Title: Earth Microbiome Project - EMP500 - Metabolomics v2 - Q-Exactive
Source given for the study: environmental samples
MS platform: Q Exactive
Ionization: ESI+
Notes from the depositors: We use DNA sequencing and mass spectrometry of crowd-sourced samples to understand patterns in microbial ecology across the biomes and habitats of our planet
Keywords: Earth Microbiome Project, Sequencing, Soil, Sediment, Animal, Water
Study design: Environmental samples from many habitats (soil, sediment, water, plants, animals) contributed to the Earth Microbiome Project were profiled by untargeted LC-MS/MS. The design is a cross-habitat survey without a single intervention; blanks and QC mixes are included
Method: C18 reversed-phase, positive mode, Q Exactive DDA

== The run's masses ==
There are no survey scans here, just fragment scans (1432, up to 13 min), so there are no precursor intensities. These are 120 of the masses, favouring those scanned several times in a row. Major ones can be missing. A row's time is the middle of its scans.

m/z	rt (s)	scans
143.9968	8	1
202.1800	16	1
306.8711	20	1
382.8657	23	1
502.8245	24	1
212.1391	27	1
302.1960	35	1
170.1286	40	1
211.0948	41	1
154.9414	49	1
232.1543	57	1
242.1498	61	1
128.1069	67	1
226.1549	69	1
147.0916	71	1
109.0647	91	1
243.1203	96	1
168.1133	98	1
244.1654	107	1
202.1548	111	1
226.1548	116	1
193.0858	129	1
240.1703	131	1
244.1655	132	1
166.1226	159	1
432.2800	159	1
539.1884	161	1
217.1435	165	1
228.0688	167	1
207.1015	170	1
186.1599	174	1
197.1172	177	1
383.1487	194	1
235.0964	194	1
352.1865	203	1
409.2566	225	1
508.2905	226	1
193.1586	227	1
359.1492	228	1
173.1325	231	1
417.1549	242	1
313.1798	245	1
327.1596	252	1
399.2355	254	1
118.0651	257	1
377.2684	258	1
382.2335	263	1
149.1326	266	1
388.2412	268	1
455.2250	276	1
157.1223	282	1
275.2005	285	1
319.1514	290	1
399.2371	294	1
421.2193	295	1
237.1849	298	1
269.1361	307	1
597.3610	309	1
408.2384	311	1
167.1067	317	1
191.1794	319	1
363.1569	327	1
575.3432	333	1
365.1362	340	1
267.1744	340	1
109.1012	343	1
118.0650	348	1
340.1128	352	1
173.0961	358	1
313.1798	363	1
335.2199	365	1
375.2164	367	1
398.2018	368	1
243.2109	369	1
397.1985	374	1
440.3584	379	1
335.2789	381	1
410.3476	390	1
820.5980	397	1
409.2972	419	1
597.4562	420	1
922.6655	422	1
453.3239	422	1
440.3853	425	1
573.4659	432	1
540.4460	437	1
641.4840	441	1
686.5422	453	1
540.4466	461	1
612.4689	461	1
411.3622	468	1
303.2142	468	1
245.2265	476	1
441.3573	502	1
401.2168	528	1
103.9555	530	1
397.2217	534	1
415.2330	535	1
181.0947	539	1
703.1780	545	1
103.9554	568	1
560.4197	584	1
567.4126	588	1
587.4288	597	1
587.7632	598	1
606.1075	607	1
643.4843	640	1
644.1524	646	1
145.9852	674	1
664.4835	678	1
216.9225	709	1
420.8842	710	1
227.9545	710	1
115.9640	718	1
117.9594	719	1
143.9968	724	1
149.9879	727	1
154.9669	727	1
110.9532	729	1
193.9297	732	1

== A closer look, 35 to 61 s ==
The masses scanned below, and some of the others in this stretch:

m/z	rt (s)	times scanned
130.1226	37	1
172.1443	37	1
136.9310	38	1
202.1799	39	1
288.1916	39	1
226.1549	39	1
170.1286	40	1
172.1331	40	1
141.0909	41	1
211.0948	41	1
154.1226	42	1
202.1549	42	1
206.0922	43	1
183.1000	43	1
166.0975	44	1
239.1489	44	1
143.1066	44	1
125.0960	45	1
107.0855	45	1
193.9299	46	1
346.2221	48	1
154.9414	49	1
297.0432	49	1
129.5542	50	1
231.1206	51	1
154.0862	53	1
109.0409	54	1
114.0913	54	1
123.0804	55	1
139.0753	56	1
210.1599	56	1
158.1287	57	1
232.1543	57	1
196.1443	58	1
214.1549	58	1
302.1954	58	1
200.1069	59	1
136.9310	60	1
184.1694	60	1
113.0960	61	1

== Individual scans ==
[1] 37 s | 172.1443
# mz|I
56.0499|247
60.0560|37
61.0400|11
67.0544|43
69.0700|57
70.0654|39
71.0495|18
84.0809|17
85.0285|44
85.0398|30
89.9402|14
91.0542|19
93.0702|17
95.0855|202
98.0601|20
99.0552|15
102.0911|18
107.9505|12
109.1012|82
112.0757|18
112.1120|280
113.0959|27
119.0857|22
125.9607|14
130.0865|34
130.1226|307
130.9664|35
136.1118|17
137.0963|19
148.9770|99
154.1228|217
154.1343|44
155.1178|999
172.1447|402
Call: Ion formula C8H18N3O+; adduct and structure open.
Peak formulas, by exact mass:
172.1447: precursor
155.1178: C8H15N2O+ loss of NH3
154.1343: C8H16N3+ loss of H2O
130.1226: C7H16NO+ loss of CH2N2
112.1120: C7H14N+ loss of CH4N2O
95.0855: C7H11+ loss of CH7N3O
69.0700: C5H9+ loss of C3H9N3O
67.0544: C5H7+ loss of C3H11N3O
56.0499: C3H6N+ loss of C5H12N2O

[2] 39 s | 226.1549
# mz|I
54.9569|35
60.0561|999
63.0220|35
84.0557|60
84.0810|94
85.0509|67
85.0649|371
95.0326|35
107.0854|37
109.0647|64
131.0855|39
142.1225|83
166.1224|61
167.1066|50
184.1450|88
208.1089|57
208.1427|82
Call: Ion formula C11H20N3O2+; adduct and structure open.
Peak formulas, by exact mass:
184.1450: C9H18N3O+ loss of C2H2O
167.1066: C10H15O2+ loss of CH5N3
166.1224: C10H16NO+ loss of CH4N2O
142.1225: C8H16NO+ loss of C3H4N2O
109.0647: C7H9O+ loss of C4H11N3O
85.0649: C5H9O+ loss of C6H11N3O
84.0810: C5H10N+ loss of C6H10N2O2
84.0557: C3H6N3+ loss of C8H14O2

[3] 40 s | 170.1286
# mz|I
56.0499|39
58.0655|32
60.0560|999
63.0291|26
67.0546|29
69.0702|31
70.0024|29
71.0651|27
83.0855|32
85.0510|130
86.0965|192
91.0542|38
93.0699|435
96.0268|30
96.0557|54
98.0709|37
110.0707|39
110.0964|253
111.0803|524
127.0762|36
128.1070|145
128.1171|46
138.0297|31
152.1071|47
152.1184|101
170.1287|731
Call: Ion formula C8H16N3O+; adduct and structure open.
Peak formulas, by exact mass:
170.1287: precursor
152.1184: C8H14N3+ loss of H2O
128.1070: C7H14NO+ loss of CH2N2
111.0803: C7H11O+ loss of CH5N3
110.0964: C7H12N+ loss of CH4N2O
96.0557: C4H6N3+ loss of C4H10O
93.0699: C7H9+ loss of CH7N3O
86.0965: C5H12N+ loss of C3H4N2O

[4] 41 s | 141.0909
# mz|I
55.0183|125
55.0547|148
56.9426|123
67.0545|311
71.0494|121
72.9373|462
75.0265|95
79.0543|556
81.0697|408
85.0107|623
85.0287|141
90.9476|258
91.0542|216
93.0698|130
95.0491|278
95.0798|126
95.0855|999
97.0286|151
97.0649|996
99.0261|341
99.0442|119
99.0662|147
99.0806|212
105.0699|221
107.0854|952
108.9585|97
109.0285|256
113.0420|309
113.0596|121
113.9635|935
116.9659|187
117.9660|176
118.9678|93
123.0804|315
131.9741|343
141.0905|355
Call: Ion formula C8H13O2+; adduct and structure open.
Peak formulas, by exact mass:
141.0905: precursor
123.0804: C8H11O+ loss of H2O
113.0596: C6H9O2+ loss of C2H4
105.0699: C8H9+ loss of 2 H2O
99.0806: C6H11O+ loss of C2H2O
99.0442: C5H7O2+ loss of C3H6
97.0649: C6H9O+ loss of C2H4O
97.0286: C5H5O2+ loss of C3H8
95.0855: C7H11+ loss of CH2O2
95.0491: C6H7O+ loss of C2H6O
93.0698: C7H9+ loss of CH4O2
91.0542: C7H7+
85.0287: C4H5O2+ loss of C4H8
81.0697: C6H9+ loss of C2H4O2
79.0543: C6H7+ loss of C2H6O2
71.0494: C4H7O+ loss of C4H6O
67.0545: C5H7+ loss of C3H6O2
55.0547: C4H7+ loss of C4H6O2
55.0183: C3H3O+ loss of C5H10O
Structure candidates for C8H12O2 [M+H]+, most likely first:
Dimedone, CC1(C)CC(=O)CC(=O)C1, p=0.06
Vinylcyclohexene dioxide, C1CC2OC2CC1C1CO1, p=0.06
CC1CCOC=CC(=O)C1 (in silico), p=0.04
3a-methyl-4,5,6,6a-tetrahydro-3H-cyclopenta[b]furan-2-one, CC12CCCC1OC(=O)C2, p=0.04
none of these, p=0.80

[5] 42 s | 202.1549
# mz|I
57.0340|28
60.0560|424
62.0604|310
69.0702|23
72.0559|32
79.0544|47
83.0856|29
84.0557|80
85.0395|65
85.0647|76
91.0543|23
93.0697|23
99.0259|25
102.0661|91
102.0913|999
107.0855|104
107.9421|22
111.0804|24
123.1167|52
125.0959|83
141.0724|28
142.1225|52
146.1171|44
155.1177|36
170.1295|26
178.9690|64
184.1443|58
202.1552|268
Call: Ion formula C9H20N3O2+; adduct and structure open.
Peak formulas, by exact mass:
202.1552: precursor
184.1443: C9H18N3O+ loss of H2O
146.1171: C7H16NO2+ loss of C2H4N2
142.1225: C8H16NO+ loss of CH4N2O
125.0959: C8H13O+ loss of CH7N3O
107.0855: C8H11+
102.0913: C5H12NO+ loss of C4H8N2O
102.0661: C3H8N3O+ loss of C6H12O
85.0647: C5H9O+ loss of C4H11N3O
85.0395: C3H5N2O+ loss of C6H15NO
84.0557: C3H6N3+ loss of C6H14O2
79.0544: C6H7+
62.0604: C2H8NO+ loss of C7H12N2O

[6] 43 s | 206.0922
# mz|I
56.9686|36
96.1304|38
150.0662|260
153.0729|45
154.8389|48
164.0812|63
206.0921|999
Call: C10H12N3O2+; most likely C10H11N3O2 as [M+H]+. No structure assigned.
Peak formulas, by exact mass:
206.0921: precursor
164.0812: C8H10N3O+ loss of C2H2O
150.0662: C7H8N3O+ loss of C3H4O

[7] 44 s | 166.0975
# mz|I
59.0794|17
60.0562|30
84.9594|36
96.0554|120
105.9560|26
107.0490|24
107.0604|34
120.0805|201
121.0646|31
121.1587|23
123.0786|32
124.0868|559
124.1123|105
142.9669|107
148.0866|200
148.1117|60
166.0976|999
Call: C8H12N3O+; most likely C8H11N3O as [M+H]+. No structure assigned.
Peak formulas, by exact mass:
166.0976: precursor
148.0866: C8H10N3+ loss of H2O
124.0868: C6H10N3+ loss of C2H2O
107.0604: C6H7N2+ loss of C2H5NO
107.0490: C7H7O+ loss of CH5N3
96.0554: C4H6N3+ loss of C4H6O
Structure candidates for C8H11N3O [M+H]+, most likely first:
N-(4,6-dimethylpyrimidin-2-yl)acetamide, CC(=O)Nc1nc(C)cc(C)n1, p=0.14
N-(2,4-diaminophenyl)acetamide, CC(=O)Nc1ccc(N)cc1N, p=0.03
none of these, p=0.83

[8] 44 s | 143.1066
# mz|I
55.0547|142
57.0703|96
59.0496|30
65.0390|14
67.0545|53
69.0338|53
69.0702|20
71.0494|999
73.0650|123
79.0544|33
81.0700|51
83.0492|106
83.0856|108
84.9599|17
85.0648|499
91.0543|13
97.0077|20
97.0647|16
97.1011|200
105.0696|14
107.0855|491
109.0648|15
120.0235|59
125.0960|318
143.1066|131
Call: C8H15O2+; most likely C8H14O2 as [M+H]+. No structure assigned.
Peak formulas, by exact mass:
143.1066: precursor
125.0960: C8H13O+ loss of H2O
107.0855: C8H11+ loss of 2 H2O
97.1011: C7H13+ loss of CH2O2
85.0648: C5H9O+ loss of C3H6O
83.0856: C6H11+ loss of C2H4O2
83.0492: C5H7O+ loss of C3H8O
81.0700: C6H9+ loss of C2H6O2
73.0650: C4H9O+ loss of C4H6O
71.0494: C4H7O+ loss of C4H8O
69.0338: C4H5O+ loss of C4H10O
67.0545: C5H7+ loss of C3H8O2
57.0703: C4H9+ loss of C4H6O2
55.0547: C4H7+ loss of C4H8O2

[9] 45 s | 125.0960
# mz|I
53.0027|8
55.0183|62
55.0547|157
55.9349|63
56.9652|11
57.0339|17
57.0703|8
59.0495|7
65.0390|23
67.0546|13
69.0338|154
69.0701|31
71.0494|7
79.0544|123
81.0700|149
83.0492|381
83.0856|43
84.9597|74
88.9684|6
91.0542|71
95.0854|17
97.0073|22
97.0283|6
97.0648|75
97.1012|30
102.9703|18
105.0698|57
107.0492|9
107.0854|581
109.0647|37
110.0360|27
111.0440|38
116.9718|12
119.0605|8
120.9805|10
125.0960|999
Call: Appears at about the same time as scan 8, and together they fit one molecule, C8H14O2, as [M+H]+ there and [M+H-H2O]+ here. The ion is then C8H13O+.
Peak formulas, by exact mass:
125.0960: precursor
109.0647: C7H9O+ loss of CH4
107.0854: C8H11+ loss of H2O
97.1012: C7H13+ loss of CO
97.0648: C6H9O+ loss of C2H4
91.0542: C7H7+
83.0856: C6H11+ loss of C2H2O
83.0492: C5H7O+ loss of C3H6
81.0700: C6H9+ loss of C2H4O
79.0544: C6H7+ loss of C2H6O
69.0701: C5H9+ loss of C3H4O
69.0338: C4H5O+ loss of C4H8
55.0547: C4H7+ loss of C4H6O
55.0183: C3H3O+ loss of C5H10

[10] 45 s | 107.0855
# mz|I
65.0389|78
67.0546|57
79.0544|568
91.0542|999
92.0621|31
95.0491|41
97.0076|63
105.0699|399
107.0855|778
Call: Ion formula C8H11+; adduct and structure open.
Peak formulas, by exact mass:
107.0855: precursor
91.0542: C7H7+ loss of CH4
79.0544: C6H7+ loss of C2H4
67.0546: C5H7+ loss of C3H4
65.0389: C5H5+ loss of C3H6

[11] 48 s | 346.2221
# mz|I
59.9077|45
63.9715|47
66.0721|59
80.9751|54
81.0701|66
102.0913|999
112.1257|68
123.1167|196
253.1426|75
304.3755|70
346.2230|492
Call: C17H32NO6+; most likely C17H31NO6 as [M+H]+. No structure assigned.
Peak formulas, by exact mass:
346.2230: precursor
253.1426: C14H21O4+
123.1167: C9H15+
102.0913: C5H12NO+
81.0701: C6H9+
Structure candidates for C17H31NO6 [M+H]+, most likely first:
CC1(C)CC(OC(=O)CCC(=O)OCCO)CC(C)(C)N1CCO (in silico), p=0.16
CC1(C)CC(OCCOC(=O)CCC(=O)O)CC(C)(C)N1CCO (in silico), p=0.05
none of these, p=0.79

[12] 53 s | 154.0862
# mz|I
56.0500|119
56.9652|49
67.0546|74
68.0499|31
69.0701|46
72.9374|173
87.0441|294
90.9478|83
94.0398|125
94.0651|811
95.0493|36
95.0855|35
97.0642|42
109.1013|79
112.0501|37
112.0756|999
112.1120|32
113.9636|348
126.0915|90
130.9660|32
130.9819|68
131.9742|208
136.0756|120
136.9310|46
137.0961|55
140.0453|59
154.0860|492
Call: Ion formula C8H12NO2+; adduct and structure open.
Peak formulas, by exact mass:
154.0860: precursor
136.0756: C8H10NO+ loss of H2O
126.0915: C7H12NO+ loss of CO
112.0756: C6H10NO+ loss of C2H2O
97.0642: C6H9O+ loss of C2H3NO
94.0651: C6H8N+ loss of C2H4O2
87.0441: C4H7O2+ loss of C4H5N
69.0701: C5H9+ loss of C3H3NO2
67.0546: C5H7+ loss of C3H5NO2
56.0500: C3H6N+ loss of C5H6O2

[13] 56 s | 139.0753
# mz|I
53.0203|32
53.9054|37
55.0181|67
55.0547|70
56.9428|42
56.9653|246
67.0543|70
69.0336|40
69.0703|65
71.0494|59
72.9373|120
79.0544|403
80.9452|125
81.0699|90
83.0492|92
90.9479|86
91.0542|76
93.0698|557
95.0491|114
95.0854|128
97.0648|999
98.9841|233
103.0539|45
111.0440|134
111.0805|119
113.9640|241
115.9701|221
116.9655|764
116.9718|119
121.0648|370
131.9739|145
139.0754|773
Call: Ion formula C8H11O2+; adduct and structure open.
Peak formulas, by exact mass:
139.0754: precursor
121.0648: C8H9O+ loss of H2O
111.0805: C7H11O+ loss of CO
111.0440: C6H7O2+ loss of C2H4
103.0539: C8H7+ loss of 2 H2O
97.0648: C6H9O+ loss of C2H2O
95.0854: C7H11+ loss of CO2
95.0491: C6H7O+ loss of C2H4O
93.0698: C7H9+ loss of CH2O2
91.0542: C7H7+ loss of CH4O2
83.0492: C5H7O+ loss of C3H4O
81.0699: C6H9+ loss of C2H2O2
79.0544: C6H7+ loss of C2H4O2
71.0494: C4H7O+ loss of C4H4O
69.0703: C5H9+ loss of C3H2O2
69.0336: C4H5O+ loss of C4H6O
67.0543: C5H7+ loss of C3H4O2
55.0547: C4H7+ loss of C4H4O2
55.0181: C3H3O+ loss of C5H8O

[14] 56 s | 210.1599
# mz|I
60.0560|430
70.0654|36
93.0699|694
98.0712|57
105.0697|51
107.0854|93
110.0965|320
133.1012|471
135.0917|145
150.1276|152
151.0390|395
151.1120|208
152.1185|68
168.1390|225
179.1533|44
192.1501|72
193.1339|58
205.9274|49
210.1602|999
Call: Ion formula C11H20N3O+; adduct and structure open.
Peak formulas, by exact mass:
210.1602: precursor
193.1339: C11H17N2O+ loss of NH3
192.1501: C11H18N3+ loss of H2O
168.1390: C10H18NO+ loss of CH2N2
152.1185: C8H14N3+ loss of C3H6O
151.1120: C10H15O+ loss of CH5N3
150.1276: C10H16N+ loss of CH4N2O
135.0917: C8H11N2+ loss of C3H9NO
133.1012: C10H13+ loss of CH7N3O
110.0965: C7H12N+ loss of C4H8N2O
107.0854: C8H11+ loss of C3H9N3O
105.0697: C8H9+ loss of C3H11N3O
98.0712: C4H8N3+ loss of C7H12O
93.0699: C7H9+ loss of C4H11N3O
70.0654: C4H8N+ loss of C7H12N2O

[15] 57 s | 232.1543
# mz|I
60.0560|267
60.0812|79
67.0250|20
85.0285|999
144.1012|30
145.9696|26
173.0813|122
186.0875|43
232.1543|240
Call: acylcarnitine; CAR 4:0; C11H21NO4; [M+H]+.
Peak formulas, by exact mass:
232.1543: precursor
173.0813: C8H13O4+ loss of C3H9N
85.0285: C4H5O2+ loss of C7H17NO2
60.0812: C3H10N+ loss of C8H12O4

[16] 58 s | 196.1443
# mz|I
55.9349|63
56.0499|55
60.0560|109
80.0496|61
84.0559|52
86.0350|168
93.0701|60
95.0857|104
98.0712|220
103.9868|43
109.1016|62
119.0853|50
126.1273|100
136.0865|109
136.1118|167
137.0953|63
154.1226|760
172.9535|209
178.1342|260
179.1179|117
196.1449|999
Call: Ion formula C10H18N3O+; adduct and structure open.
Peak formulas, by exact mass:
196.1449: precursor
179.1179: C10H15N2O+ loss of NH3
178.1342: C10H16N3+ loss of H2O
154.1226: C9H16NO+ loss of CH2N2
137.0953: C9H13O+ loss of CH5N3
136.1118: C9H14N+ loss of CH4N2O
136.0865: C7H10N3+ loss of C3H8O
126.1273: C8H16N+ loss of C2H2N2O
119.0853: C9H11+ loss of CH7N3O
109.1016: C8H13+ loss of C2H5N3O
98.0712: C4H8N3+ loss of C6H10O
95.0857: C7H11+ loss of C3H7N3O
93.0701: C7H9+ loss of C3H9N3O
84.0559: C3H6N3+ loss of C7H12O
80.0496: C5H6N+ loss of C5H12N2O
56.0499: C3H6N+ loss of C7H12N2O

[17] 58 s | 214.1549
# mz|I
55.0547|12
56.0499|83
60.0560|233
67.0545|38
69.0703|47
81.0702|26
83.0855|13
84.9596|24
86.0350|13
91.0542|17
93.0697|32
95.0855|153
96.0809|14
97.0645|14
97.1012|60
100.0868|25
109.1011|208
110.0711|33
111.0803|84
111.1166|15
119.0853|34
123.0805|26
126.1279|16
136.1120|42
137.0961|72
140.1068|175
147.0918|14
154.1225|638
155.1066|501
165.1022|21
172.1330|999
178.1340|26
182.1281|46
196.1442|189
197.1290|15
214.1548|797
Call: Ion formula C10H20N3O2+; adduct and structure open.
Peak formulas, by exact mass:
214.1548: precursor
196.1442: C10H18N3O+ loss of H2O
182.1281: C9H16N3O+ loss of CH4O
172.1330: C9H18NO2+ loss of CH2N2
155.1066: C9H15O2+ loss of CH5N3
154.1225: C9H16NO+ loss of CH4N2O
140.1068: C8H14NO+ loss of C2H6N2O
137.0961: C9H13O+ loss of CH7N3O
136.1120: C9H14N+ loss of CH6N2O2
111.0803: C7H11O+ loss of C3H9N3O
109.1011: C8H13+ loss of C2H7N3O2
97.1012: C7H13+ loss of C3H7N3O2
95.0855: C7H11+ loss of C3H9N3O2
69.0703: C5H9+ loss of C5H11N3O2
56.0499: C3H6N+ loss of C7H14N2O2

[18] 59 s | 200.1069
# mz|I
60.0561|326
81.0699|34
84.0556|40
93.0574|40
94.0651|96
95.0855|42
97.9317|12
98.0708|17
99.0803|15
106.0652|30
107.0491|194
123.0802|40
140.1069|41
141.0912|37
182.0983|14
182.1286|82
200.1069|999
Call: C13H14NO+; most likely C13H13NO as [M+H]+. No structure assigned.
Peak formulas, by exact mass:
200.1069: precursor
123.0802: C8H11O+ loss of C5H3N
107.0491: C7H7O+ loss of C6H7N
106.0652: C7H8N+ loss of C6H6O
95.0855: C7H11+ loss of C6H3NO
94.0651: C6H8N+ loss of C7H6O
93.0574: C6H7N+•
81.0699: C6H9+ loss of C7H5NO
Structure candidates for C13H13NO [M+H]+, most likely first:
4-(2-pyridin-2-ylethyl)phenol, Oc1ccc(CCc2ccccn2)cc1, p=0.18
none of these, p=0.82

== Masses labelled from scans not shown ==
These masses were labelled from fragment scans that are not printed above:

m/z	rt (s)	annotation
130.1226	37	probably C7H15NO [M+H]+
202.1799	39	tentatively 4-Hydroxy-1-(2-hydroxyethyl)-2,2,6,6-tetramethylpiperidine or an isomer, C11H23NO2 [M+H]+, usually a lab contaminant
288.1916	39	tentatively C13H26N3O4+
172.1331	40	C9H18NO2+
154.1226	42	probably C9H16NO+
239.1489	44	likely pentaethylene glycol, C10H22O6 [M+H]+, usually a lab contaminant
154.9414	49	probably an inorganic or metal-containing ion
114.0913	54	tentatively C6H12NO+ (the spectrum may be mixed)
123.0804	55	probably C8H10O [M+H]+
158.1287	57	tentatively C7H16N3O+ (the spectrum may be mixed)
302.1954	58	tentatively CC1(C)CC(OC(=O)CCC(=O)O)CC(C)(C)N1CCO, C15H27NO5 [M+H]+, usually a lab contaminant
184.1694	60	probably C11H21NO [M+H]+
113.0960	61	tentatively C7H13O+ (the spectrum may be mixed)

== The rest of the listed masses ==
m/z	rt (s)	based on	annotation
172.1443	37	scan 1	C8H18N3O+
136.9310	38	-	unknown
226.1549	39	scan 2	C11H20N3O2+
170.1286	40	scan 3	C8H16N3O+
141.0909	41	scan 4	C8H13O2+
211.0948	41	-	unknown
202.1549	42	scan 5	C9H20N3O2+
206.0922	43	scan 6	probably C10H11N3O2 [M+H]+
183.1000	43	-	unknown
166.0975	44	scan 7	probably C8H11N3O [M+H]+
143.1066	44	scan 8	probably C8H14O2 [M+H]+
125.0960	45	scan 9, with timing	probably [M+H-H2O]+ of the molecule that gives 143.1066 (C8H14O2)
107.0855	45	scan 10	C8H11+
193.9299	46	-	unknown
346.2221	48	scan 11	probably C17H31NO6 [M+H]+
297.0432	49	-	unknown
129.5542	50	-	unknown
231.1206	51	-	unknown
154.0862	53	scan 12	C8H12NO2+
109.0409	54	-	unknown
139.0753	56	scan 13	C8H11O2+
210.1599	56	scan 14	C11H20N3O+
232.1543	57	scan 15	CAR 4:0, C11H21NO4 [M+H]+
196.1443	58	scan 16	C10H18N3O+
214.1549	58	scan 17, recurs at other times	C10H20N3O2+ (perhaps background, or a peak's tail)
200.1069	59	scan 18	probably C13H13NO [M+H]+
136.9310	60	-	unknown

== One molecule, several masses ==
- At 44 s, 2 masses probably come from one molecule, C8H14O2: 143.1066 [M+H]+ and 125.0960 [M+H-H2O]+.